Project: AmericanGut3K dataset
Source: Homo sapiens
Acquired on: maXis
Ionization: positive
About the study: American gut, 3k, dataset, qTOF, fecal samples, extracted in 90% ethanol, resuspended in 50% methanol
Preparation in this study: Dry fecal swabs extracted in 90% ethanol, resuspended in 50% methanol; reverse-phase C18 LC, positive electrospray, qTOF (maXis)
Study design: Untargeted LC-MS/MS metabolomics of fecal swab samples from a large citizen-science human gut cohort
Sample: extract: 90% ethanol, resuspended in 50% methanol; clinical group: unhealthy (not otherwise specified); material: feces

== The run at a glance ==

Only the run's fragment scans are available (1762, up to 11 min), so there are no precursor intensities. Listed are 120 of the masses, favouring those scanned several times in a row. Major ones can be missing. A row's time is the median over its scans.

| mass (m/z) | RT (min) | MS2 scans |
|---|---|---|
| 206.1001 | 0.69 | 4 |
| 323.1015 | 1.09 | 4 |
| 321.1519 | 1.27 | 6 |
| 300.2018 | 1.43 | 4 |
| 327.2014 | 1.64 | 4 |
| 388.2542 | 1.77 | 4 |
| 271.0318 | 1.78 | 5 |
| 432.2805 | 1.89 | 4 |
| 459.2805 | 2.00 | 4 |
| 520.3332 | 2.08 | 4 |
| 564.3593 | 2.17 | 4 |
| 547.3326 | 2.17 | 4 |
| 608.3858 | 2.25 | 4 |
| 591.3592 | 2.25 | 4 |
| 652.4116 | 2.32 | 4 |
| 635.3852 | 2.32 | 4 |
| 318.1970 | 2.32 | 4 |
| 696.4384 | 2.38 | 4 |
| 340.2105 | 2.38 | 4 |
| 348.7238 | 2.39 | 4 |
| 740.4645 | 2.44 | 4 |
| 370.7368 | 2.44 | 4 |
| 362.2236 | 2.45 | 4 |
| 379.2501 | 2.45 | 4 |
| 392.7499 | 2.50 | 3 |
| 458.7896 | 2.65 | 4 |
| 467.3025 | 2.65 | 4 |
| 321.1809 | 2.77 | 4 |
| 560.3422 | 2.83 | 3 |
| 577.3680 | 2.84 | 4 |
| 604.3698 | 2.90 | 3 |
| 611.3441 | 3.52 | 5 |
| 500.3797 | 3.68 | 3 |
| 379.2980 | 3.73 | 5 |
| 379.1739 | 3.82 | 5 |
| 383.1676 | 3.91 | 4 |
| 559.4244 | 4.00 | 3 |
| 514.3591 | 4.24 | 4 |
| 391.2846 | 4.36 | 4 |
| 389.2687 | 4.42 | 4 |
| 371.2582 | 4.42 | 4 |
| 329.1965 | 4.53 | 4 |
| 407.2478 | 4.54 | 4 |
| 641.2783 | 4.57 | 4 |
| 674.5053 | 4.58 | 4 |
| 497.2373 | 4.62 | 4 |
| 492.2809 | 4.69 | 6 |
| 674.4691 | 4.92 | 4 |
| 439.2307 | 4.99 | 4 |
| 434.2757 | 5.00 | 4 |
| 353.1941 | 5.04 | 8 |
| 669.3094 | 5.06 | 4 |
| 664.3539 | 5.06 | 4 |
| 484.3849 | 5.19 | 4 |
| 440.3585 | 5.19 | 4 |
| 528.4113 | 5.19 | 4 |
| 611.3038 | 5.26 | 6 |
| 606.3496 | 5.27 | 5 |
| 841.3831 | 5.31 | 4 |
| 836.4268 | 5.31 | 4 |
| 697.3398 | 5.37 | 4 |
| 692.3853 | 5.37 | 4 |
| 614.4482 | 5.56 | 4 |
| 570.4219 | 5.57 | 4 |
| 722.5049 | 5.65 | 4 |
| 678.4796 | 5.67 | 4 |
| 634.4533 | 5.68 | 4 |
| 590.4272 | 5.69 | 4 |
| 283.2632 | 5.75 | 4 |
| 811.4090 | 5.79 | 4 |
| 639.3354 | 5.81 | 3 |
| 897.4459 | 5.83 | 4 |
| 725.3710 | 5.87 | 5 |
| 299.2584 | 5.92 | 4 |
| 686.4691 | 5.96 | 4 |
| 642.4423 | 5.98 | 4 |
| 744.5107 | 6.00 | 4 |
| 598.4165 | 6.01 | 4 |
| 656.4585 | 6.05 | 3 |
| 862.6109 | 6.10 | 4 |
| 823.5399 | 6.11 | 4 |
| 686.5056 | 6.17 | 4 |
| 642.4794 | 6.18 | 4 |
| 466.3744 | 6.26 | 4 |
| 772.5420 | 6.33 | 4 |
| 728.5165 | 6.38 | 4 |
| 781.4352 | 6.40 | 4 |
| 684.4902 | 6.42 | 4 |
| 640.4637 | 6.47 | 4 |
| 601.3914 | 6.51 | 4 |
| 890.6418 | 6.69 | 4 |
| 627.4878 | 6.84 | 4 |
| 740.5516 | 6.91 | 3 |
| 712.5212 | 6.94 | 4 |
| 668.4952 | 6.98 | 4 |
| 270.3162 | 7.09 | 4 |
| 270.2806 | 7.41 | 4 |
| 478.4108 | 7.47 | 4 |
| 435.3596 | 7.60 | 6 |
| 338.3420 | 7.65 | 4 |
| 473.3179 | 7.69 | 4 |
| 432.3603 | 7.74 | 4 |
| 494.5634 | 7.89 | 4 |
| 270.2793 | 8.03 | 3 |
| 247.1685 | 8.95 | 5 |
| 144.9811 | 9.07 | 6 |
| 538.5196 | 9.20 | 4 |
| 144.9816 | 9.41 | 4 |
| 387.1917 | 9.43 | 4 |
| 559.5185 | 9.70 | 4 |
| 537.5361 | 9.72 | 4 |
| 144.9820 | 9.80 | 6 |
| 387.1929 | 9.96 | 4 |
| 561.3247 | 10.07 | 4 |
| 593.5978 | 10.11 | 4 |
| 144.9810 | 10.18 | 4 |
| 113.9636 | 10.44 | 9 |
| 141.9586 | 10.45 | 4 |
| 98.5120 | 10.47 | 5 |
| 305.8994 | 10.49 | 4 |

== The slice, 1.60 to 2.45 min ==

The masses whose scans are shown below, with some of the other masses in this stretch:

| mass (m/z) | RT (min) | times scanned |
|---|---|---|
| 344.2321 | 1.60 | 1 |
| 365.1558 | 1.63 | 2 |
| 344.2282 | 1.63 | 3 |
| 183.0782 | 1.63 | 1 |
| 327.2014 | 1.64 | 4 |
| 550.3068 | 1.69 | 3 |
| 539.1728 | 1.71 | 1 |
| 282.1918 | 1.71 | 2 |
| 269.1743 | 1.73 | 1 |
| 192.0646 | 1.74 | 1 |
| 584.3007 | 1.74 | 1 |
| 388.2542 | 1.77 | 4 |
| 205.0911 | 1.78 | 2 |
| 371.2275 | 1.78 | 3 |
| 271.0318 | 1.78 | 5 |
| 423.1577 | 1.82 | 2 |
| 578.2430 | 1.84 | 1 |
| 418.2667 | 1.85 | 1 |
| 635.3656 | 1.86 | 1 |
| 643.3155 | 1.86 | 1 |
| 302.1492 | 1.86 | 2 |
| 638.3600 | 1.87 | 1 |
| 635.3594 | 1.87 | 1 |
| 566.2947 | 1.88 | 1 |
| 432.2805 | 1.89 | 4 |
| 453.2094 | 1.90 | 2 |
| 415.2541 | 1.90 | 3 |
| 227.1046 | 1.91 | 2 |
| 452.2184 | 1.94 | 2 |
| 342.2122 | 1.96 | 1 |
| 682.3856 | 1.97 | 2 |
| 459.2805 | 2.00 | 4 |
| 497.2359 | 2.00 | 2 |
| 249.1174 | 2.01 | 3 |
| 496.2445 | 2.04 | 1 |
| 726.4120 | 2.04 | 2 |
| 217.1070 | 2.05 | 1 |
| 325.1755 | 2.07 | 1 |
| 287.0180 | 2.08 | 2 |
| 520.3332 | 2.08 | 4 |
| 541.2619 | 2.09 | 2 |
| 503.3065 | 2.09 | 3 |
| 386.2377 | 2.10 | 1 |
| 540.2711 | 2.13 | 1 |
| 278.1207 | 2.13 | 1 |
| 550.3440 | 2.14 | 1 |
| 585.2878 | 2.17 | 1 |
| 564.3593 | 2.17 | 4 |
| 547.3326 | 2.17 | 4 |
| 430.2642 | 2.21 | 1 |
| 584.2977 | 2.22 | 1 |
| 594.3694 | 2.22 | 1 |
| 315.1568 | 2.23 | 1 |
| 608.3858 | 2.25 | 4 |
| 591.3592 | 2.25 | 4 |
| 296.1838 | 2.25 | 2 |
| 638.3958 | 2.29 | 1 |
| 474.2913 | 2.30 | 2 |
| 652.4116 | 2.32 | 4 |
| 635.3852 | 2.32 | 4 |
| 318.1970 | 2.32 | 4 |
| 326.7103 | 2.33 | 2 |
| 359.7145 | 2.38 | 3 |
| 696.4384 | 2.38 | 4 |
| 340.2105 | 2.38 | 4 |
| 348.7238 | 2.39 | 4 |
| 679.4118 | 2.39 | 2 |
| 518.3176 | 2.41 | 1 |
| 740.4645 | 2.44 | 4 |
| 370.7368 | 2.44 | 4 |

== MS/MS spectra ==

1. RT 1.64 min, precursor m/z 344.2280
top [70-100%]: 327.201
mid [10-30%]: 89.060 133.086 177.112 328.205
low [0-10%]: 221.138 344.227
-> [M+NH4]+ of C14H30O8: heptaethylene glycol, OCCOCCOCCOCCOCCOCCOCCO. (p = 0.97). Class: Organooxygen compounds.
Possible structures for C14H30O8 [M+NH4]+ (probability): 97% heptaethylene glycol, OCCOCCOCCOCCOCCOCCOCCO; 3% something else

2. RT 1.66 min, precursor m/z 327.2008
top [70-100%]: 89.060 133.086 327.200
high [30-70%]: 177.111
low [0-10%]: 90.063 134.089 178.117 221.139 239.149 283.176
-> Appears at about the same time as scan 1, and the two masses fit one molecule, C14H30O8, as [M+NH4]+ there and [M+H]+ here. The ion is then C14H31O8+.

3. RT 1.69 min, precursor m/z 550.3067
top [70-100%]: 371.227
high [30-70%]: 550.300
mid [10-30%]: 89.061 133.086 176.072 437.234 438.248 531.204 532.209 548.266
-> Best ion formula, uncertain: C22H48NO14+. (p = 0.61)

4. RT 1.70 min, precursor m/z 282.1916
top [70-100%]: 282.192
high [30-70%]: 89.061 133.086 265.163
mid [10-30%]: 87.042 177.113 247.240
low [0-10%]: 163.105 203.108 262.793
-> Best ion formula, uncertain: C12H28NO6+.

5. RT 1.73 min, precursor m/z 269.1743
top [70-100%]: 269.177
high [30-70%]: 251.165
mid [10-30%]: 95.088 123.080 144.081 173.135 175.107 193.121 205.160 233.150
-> Precursor loses H2O to 251.165. Small ions: 144.081 C10H10N+.

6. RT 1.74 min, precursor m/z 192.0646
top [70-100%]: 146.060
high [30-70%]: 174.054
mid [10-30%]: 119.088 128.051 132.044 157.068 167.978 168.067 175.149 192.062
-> Best ion formula, uncertain: C10H10NO3+. The call may need more than this one scan. (p = 0.67).
Possible structures for C10H9NO3 [M+H]+ (probability): 33% (2-oxo-2,3-dihydro-1H-indol-3-yl)acetic acid, O=C(O)CC1C(O)=Nc2ccccc21; 67% something else

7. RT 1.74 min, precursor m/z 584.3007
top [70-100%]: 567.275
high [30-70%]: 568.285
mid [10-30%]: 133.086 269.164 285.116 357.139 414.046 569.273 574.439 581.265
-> Precursor loses NH3 to 567.275.

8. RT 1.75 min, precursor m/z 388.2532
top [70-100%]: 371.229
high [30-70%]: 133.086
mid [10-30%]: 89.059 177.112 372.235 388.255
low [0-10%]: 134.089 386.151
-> Tentatively Octaethylene glycol, OCCOCCOCCOCCOCCOCCOCCOCCO (C16H34O9, [M+NH4]+). (p = 0.53). Class: Organooxygen compounds.
Possible structures for C16H34O9 [M+NH4]+ (probability): 53% Octaethylene glycol, OCCOCCOCCOCCOCCOCCOCCOCCO; 47% something else

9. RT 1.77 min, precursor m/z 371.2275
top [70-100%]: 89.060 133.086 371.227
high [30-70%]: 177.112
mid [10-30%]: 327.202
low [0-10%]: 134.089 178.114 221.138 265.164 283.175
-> Elutes with scan 8, and together they fit one molecule, C16H34O9, as [M+NH4]+ there and [M+H]+ here. So this ion is probably C16H35O9+.

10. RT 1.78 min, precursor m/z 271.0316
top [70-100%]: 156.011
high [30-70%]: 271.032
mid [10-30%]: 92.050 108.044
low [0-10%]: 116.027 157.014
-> C9H10N4O2S2, seen as [M+H]+. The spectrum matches sulfamethizole, Cc1nnc(NS(=O)(=O)c2ccc(N)cc2)s1 (MSI level 2).

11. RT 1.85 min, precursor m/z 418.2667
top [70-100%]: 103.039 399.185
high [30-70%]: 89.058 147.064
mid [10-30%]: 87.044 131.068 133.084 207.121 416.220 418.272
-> Small ions: 103.039 C4H7O3+, 87.044 C4H7O2+.

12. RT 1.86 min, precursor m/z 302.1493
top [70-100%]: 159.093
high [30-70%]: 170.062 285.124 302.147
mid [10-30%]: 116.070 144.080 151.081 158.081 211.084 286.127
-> The ion is C16H20N3O3+.

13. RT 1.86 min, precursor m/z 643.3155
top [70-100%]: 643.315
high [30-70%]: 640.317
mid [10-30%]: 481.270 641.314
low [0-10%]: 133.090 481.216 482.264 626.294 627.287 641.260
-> Best ion formula, uncertain: C26H52NaO16+. This ion alone may not settle the call.

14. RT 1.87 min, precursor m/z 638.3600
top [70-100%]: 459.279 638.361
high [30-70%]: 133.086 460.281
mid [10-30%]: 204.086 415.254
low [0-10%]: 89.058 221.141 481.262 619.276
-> Likely formula C26H52O16 ([M+NH4]+, ion C26H56NO16+). (p = 0.87). Class: Organooxygen compounds.
Possible structures for C26H52O16 [M+NH4]+ (probability): 19% OCCOCCOCCOCCOCCOCCOCCOCCOCCOCCOC1OC(CO)C(O)C(O)C1O (in silico); 81% something else

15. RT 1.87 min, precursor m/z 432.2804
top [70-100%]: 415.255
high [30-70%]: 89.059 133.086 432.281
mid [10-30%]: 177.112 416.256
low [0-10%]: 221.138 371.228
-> Likely Nonaethylene glycol, OCCOCCOCCOCCOCCOCCOCCOCCOCCO (C18H38O10, [M+NH4]+). (p = 0.87). Class: Organooxygen compounds.
Possible structures for C18H38O10 [M+NH4]+ (probability): 87% Nonaethylene glycol, OCCOCCOCCOCCOCCOCCOCCOCCOCCO; 13% something else

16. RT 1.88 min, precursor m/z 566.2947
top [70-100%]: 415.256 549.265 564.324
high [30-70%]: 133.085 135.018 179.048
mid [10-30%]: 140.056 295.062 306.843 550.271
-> Precursor loses NH3 to 549.265.

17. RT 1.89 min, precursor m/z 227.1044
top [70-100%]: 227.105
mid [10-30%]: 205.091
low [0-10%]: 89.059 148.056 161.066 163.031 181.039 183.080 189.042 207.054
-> Best ion formula, uncertain: C13H16NaO2+. This ion alone may not settle the call.

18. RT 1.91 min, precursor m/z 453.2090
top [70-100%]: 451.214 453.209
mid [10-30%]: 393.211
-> Appears at about the same time as scan 15, and together they fit one molecule, C18H38O10, as [M+NH4]+ there and [M+K]+ here. The ion is then C18H38KO10+.

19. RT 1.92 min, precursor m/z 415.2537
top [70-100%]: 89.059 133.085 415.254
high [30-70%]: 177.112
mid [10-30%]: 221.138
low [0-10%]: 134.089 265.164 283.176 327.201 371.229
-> Elutes with scan 15, and the two masses fit one molecule, C18H38O10, as [M+NH4]+ there and [M+H]+ here. C18H38O10, seen as [M+H]+. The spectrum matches Nonaethylene glycol, O(CCOCCO)CCOCCOCCOCCOCCOCCOCCO (MSI level 2). Class: Organic oxygen compounds / Organooxygen compounds.

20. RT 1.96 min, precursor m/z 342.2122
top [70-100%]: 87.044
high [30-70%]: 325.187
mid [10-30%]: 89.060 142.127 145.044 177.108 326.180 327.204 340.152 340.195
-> Best ion formula, uncertain: C14H32NO8+. (p = 0.58).
Possible structures for C14H28O8 [M+NH4]+ (probability): 44% formylmethyl hexaethylene glycol, O=CCOCCOCCOCCOCCOCCOCCO; 56% something else

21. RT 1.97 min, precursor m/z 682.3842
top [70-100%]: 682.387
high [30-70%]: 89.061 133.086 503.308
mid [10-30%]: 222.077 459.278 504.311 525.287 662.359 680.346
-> Unknown.

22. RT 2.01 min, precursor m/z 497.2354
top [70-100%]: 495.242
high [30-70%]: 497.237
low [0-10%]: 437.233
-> The ion is C20H42KO11+. This ion alone may not settle the call. Much of the strong signal is not assigned to this ion.

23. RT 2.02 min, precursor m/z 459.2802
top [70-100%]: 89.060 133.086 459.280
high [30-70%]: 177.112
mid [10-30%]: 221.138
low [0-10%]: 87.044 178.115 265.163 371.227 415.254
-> Putatively decaethylene glycol (C20H42O11, [M+H]+): OCCOCCOCCOCCOCCOCCOCCOCCOCCOCCO

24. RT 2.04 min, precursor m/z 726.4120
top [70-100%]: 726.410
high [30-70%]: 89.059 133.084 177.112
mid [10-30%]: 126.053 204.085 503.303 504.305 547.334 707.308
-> Small ions: 89.059 C4H9O2+.

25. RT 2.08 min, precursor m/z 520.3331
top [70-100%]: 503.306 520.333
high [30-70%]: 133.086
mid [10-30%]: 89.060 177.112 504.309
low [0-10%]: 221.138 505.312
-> Likely undecaethylene glycol, OCCOCCOCCOCCOCCOCCOCCOCCOCCOCCOCCO (C22H46O12, [M+NH4]+). (p = 0.86). Class: Organooxygen compounds.
Possible structures for C22H46O12 [M+NH4]+ (probability): 86% undecaethylene glycol, OCCOCCOCCOCCOCCOCCOCCOCCOCCOCCOCCO; 14% something else

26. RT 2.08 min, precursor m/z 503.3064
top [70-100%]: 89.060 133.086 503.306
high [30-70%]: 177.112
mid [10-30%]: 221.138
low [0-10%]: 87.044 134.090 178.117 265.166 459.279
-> Appears at about the same time as scan 25, and together they fit one molecule, C22H46O12, as [M+NH4]+ there and [M+H]+ here. Putatively undecaethylene glycol (C22H46O12, [M+H]+): OCCOCCOCCOCCOCCOCCOCCOCCOCCOCCOCCO

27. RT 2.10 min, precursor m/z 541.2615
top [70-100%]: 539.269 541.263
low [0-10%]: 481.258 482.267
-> Comes out with scan 25, and together they fit one molecule, C22H46O12, as [M+NH4]+ there and [M+K]+ here. The ion is then C22H46KO12+.

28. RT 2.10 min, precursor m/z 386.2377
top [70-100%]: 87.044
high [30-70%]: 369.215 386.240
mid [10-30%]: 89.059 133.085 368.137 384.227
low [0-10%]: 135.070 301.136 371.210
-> Small ions: 89.059 C4H9O2+, 87.044 C4H7O2+.

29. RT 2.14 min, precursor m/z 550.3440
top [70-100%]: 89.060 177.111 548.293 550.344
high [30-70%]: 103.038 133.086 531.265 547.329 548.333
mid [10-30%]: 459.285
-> Likely formula C23H48O13 ([M+NH4]+, ion C23H52NO13+). (p = 0.94)

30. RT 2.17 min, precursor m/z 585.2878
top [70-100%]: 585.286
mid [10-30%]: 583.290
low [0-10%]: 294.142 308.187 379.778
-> The ion is C24H50KO13+. This ion alone may not settle the call.

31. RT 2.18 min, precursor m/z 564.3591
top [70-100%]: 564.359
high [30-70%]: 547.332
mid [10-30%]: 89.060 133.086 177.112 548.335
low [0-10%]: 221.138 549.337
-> Tentative: dodecaethylene glycol (C24H50O13, [M+NH4]+), OCCOCCOCCOCCOCCOCCOCCOCCOCCOCCOCCOCCO, or a close isomer. Compound class: Organic oxygen compounds > Organooxygen compounds.

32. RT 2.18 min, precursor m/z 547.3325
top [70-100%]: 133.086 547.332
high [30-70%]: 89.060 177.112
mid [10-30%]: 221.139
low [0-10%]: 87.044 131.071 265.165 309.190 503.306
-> Elutes with scan 31, and the two masses fit one molecule, C24H50O13, as [M+NH4]+ there and [M+H]+ here. That would make the ion C24H51O13+.

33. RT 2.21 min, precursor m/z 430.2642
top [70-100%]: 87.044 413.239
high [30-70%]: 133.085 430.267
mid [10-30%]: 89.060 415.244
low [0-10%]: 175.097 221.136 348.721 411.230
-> Small ions: 89.060 C4H9O2+, 87.044 C4H7O2+.

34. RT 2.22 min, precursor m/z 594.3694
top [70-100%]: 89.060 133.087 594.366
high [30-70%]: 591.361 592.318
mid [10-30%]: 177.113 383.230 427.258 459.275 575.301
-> Likely formula C25H52O14 ([M+NH4]+, ion C25H56NO14+).

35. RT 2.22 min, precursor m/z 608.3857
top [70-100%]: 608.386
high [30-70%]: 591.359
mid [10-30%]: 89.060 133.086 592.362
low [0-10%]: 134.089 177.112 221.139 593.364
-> Tentatively HO-PEG13-OH, OCCOCCOCCOCCOCCOCCOCCOCCOCCOCCOCCOCCOCCO (C26H54O14, [M+NH4]+). (p = 0.69).
Possible structures for C26H54O14 [M+NH4]+ (probability): 69% HO-PEG13-OH, OCCOCCOCCOCCOCCOCCOCCOCCOCCOCCOCCOCCOCCO; 31% something else

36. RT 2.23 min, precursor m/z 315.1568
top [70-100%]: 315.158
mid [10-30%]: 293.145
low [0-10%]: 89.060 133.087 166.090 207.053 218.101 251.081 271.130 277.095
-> Small ions: 89.060 C4H9O2+.

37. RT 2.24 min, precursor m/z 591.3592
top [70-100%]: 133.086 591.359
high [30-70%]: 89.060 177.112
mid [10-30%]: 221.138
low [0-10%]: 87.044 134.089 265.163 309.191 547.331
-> Appears at about the same time as scan 35, and together they fit one molecule, C26H54O14, as [M+NH4]+ there and [M+H]+ here. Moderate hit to HO-PEG13-OH, OCCOCCOCCOCCOCCOCCOCCOCCOCCOCCOCCOCCOCCO; C26H54O14 as [M+H]+. The formula is firmer than the structure.

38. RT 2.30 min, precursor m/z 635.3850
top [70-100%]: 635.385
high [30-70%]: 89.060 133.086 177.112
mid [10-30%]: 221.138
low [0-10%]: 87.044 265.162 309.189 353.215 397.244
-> Likely HO-PEG14-OH, OCCOCCOCCOCCOCCOCCOCCOCCOCCOCCOCCOCCOCCOCCO or a close isomer (C28H58O15, [M+H]+). (p = 0.81). Class: Organooxygen compounds.
Possible structures for C28H58O15 [M+H]+ (probability): 34% HO-PEG14-OH, OCCOCCOCCOCCOCCOCCOCCOCCOCCOCCOCCOCCOCCOCCO; 66% something else

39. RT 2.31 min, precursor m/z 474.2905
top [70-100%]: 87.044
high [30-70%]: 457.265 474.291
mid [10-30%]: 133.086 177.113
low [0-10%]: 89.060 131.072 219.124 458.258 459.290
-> Likely formula C20H40O11 ([M+NH4]+, ion C20H44NO11+). (p = 0.93). Class: Organooxygen compounds.
Possible structures for C20H40O11 [M+NH4]+ (probability): 20% CC(=O)OCCOCCOCCOCCOCCOCCOCCOCCOCCO (in silico); 80% something else

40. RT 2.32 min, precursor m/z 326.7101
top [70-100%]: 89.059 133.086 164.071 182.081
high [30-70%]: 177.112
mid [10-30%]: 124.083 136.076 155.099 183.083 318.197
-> Small ions: 89.059 C4H9O2+.

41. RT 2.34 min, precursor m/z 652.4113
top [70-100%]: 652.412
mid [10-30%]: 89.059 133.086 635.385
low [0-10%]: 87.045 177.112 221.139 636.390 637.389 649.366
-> Comes out with scan 38, and together they fit one molecule, C28H58O15, as [M+H]+ there and [M+NH4]+ here. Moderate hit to HO-PEG14-OH, OCCOCCOCCOCCOCCOCCOCCOCCOCCOCCOCCOCCOCCOCCO; C28H58O15 as [M+NH4]+. The formula is firmer than the structure.

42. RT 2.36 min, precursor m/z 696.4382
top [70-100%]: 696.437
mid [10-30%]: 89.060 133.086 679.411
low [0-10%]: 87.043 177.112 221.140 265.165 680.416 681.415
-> Likely HO-PEG15-OH, OCCOCCOCCOCCOCCOCCOCCOCCOCCOCCOCCOCCOCCOCCOCCO (C30H62O16, [M+NH4]+). (p = 0.76).
Possible structures for C30H62O16 [M+NH4]+ (probability): 76% HO-PEG15-OH, OCCOCCOCCOCCOCCOCCOCCOCCOCCOCCOCCOCCOCCOCCOCCO; 24% something else

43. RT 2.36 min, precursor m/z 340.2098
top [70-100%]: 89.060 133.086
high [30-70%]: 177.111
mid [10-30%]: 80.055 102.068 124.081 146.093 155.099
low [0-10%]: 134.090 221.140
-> Tentative formulas, best first: C18H30NO5+ 0.16. Small ions: 89.060 C4H9O2+.

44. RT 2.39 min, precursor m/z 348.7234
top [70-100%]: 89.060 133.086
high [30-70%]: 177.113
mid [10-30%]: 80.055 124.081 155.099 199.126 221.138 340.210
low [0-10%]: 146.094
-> Small ions: 89.060 C4H9O2+.

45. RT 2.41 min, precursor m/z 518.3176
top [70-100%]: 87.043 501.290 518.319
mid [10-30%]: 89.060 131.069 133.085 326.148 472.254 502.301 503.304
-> Best ion formula, uncertain: C22H48NO12+. The call may need more than this one scan.

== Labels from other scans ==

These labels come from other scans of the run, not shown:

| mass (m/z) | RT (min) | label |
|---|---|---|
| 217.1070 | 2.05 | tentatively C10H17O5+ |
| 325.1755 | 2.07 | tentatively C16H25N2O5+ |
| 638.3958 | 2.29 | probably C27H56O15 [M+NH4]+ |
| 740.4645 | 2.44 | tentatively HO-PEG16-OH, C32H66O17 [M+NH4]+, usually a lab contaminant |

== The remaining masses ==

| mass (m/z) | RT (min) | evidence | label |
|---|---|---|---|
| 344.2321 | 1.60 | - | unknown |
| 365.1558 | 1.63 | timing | probably [M+K]+ of the molecule that gives 344.2282 (heptaethylene glycol), usually a lab contaminant |
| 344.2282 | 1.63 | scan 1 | heptaethylene glycol, C14H30O8 [M+NH4]+, usually a lab contaminant |
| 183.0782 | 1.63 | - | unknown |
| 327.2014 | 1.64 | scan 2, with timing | probably [M+H]+ of the molecule that gives 344.2282 (heptaethylene glycol), usually a lab contaminant |
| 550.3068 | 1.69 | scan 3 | tentatively C22H48NO14+ |
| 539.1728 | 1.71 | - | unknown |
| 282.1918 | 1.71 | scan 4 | tentatively C12H28NO6+ |
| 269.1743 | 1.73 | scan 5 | unknown |
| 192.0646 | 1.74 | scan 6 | tentatively C10H10NO3+ |
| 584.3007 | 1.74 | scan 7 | unknown |
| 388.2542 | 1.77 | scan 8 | tentatively Octaethylene glycol, C16H34O9 [M+NH4]+, usually a lab contaminant |
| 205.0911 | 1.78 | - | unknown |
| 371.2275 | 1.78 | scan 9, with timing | probably [M+H]+ of the molecule that gives 388.2542 (tentatively Octaethylene glycol), usually a lab contaminant |
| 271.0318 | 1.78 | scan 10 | putatively sulfamethizole, C9H10N4O2S2 [M+H]+, often an added standard |
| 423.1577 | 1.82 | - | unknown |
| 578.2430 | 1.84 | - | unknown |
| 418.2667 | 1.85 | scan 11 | unknown |
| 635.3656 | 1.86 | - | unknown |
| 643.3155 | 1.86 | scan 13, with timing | probably [M+Na]+ of the molecule that gives 638.3600 (C26H52O16) |
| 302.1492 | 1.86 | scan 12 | probably C16H20N3O3+ |
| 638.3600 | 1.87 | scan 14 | probably C26H52O16 [M+NH4]+ |
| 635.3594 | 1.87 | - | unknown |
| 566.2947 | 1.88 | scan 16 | unknown |
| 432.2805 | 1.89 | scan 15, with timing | probably [M+NH4]+ of the molecule that gives 415.2541 (putatively Nonaethylene glycol), usually a lab contaminant |
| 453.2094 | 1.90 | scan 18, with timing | probably [M+K]+ of the molecule that gives 415.2541 (putatively Nonaethylene glycol), usually a lab contaminant |
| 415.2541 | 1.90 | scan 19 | putatively Nonaethylene glycol, C18H38O10 [M+H]+, usually a lab contaminant |
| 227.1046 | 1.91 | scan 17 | tentatively C13H16NaO2+ |
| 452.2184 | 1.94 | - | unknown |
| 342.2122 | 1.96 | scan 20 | tentatively C14H32NO8+, in a PEG-type series, so probably a contaminant |
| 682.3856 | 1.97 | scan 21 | unknown |
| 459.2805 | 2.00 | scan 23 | putatively decaethylene glycol, C20H42O11 [M+H]+, usually a lab contaminant |
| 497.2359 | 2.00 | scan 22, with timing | probably [M+K]+ of the molecule that gives 459.2805 (putatively decaethylene glycol), usually a lab contaminant |
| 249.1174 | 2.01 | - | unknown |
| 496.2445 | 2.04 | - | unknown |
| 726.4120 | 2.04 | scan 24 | unknown |
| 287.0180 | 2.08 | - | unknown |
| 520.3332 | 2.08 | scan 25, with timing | probably [M+NH4]+ of the molecule that gives 503.3065 (putatively undecaethylene glycol), usually a lab contaminant |
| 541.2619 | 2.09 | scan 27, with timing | probably [M+K]+ of the molecule that gives 503.3065 (putatively undecaethylene glycol), usually a lab contaminant |
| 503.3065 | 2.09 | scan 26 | putatively undecaethylene glycol, C22H46O12 [M+H]+, usually a lab contaminant |
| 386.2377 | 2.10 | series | probably a PEG-type polymer or detergent, in a series 44.026 Da apart in neutral mass |
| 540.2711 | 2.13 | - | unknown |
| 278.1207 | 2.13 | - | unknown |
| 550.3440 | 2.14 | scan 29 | probably C23H48O13 [M+NH4]+ |
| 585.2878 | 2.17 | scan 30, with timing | probably [M+K]+ of the molecule that gives 564.3593 (tentatively dodecaethylene glycol or an isomer), usually a lab contaminant |
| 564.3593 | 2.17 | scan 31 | tentatively dodecaethylene glycol or an isomer, C24H50O13 [M+NH4]+, usually a lab contaminant |
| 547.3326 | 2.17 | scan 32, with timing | probably [M+H]+ of the molecule that gives 564.3593 (tentatively dodecaethylene glycol or an isomer), usually a lab contaminant |
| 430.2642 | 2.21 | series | probably a PEG-type polymer or detergent, in a series 44.026 Da apart in neutral mass |
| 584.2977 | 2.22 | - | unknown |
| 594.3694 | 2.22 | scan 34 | probably C25H52O14 [M+NH4]+ |
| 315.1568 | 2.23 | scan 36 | unknown |
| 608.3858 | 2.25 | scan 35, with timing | probably [M+NH4]+ of the molecule that gives 591.3592 (tentatively HO-PEG13-OH or an isomer), usually a lab contaminant |
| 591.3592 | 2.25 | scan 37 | tentatively HO-PEG13-OH or an isomer, C26H54O14 [M+H]+, usually a lab contaminant |
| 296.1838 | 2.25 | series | probably a PEG-type polymer or detergent, in a series 44.026 Da apart in neutral mass |
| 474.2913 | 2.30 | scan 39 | probably C20H40O11 [M+NH4]+, in a PEG-type series, so probably a contaminant |
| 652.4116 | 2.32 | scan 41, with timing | probably [M+NH4]+ of the molecule that gives 635.3852 (likely HO-PEG14-OH or an isomer), usually a lab contaminant |
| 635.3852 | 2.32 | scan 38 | likely HO-PEG14-OH or an isomer, C28H58O15 [M+H]+, usually a lab contaminant |
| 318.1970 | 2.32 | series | probably a PEG-type polymer or detergent, in a series 44.026 Da apart in neutral mass |
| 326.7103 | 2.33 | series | probably a PEG-type polymer or detergent, in a series 44.026 Da apart in neutral mass |
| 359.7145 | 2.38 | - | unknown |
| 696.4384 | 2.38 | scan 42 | likely HO-PEG15-OH, C30H62O16 [M+NH4]+, usually a lab contaminant |
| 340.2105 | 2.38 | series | probably a PEG-type polymer or detergent, in a series 44.026 Da apart in neutral mass |
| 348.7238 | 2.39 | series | probably a PEG-type polymer or detergent, in a series 44.026 Da apart in neutral mass |
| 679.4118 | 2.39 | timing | probably [M+H]+ of the molecule that gives 696.4384 (likely HO-PEG15-OH), usually a lab contaminant |
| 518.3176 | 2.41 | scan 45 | tentatively C22H48NO12+, in a PEG-type series, so probably a contaminant |
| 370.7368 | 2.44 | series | probably a PEG-type polymer or detergent, in a series 44.026 Da apart in neutral mass |

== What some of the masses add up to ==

- At 1.63 min, 3 masses probably come from one molecule, heptaethylene glycol (C14H30O8), usually a lab contaminant: 344.2282 [M+NH4]+, 327.2014 [M+H]+ and 365.1558 [M+K]+.
- At 1.77 min, 2 masses probably come from one molecule, tentatively Octaethylene glycol (C16H34O9), usually a lab contaminant: 388.2542 [M+NH4]+ and 371.2275 [M+H]+.
- At 1.87 min, 2 masses probably come from one molecule, C26H52O16: 638.3600 [M+NH4]+ and 643.3155 [M+Na]+.
- At 1.90 min, 3 masses probably come from one molecule, putatively Nonaethylene glycol (C18H38O10), usually a lab contaminant: 415.2541 [M+H]+, 432.2805 [M+NH4]+ and 453.2094 [M+K]+.
- At 2.00 min, 2 masses probably come from one molecule, putatively decaethylene glycol (C20H42O11), usually a lab contaminant: 459.2805 [M+H]+ and 497.2359 [M+K]+.
- At 2.09 min, 3 masses probably come from one molecule, putatively undecaethylene glycol (C22H46O12), usually a lab contaminant: 503.3065 [M+H]+, 520.3332 [M+NH4]+ and 541.2619 [M+K]+.
- At 2.17 min, 3 masses probably come from one molecule, tentatively dodecaethylene glycol or an isomer (C24H50O13), usually a lab contaminant: 564.3593 [M+NH4]+, 547.3326 [M+H]+ and 585.2878 [M+K]+.
- At 2.25 min, 2 masses probably come from one molecule, tentatively HO-PEG13-OH or an isomer (C26H54O14), usually a lab contaminant: 591.3592 [M+H]+ and 608.3858 [M+NH4]+.
- At 2.32 min, 2 masses probably come from one molecule, likely HO-PEG14-OH or an isomer (C28H58O15), usually a lab contaminant: 635.3852 [M+H]+ and 652.4116 [M+NH4]+.
- At 2.38 min, 2 masses probably come from one molecule, likely HO-PEG15-OH (C30H62O16), usually a lab contaminant: 696.4384 [M+NH4]+ and 679.4118 [M+H]+.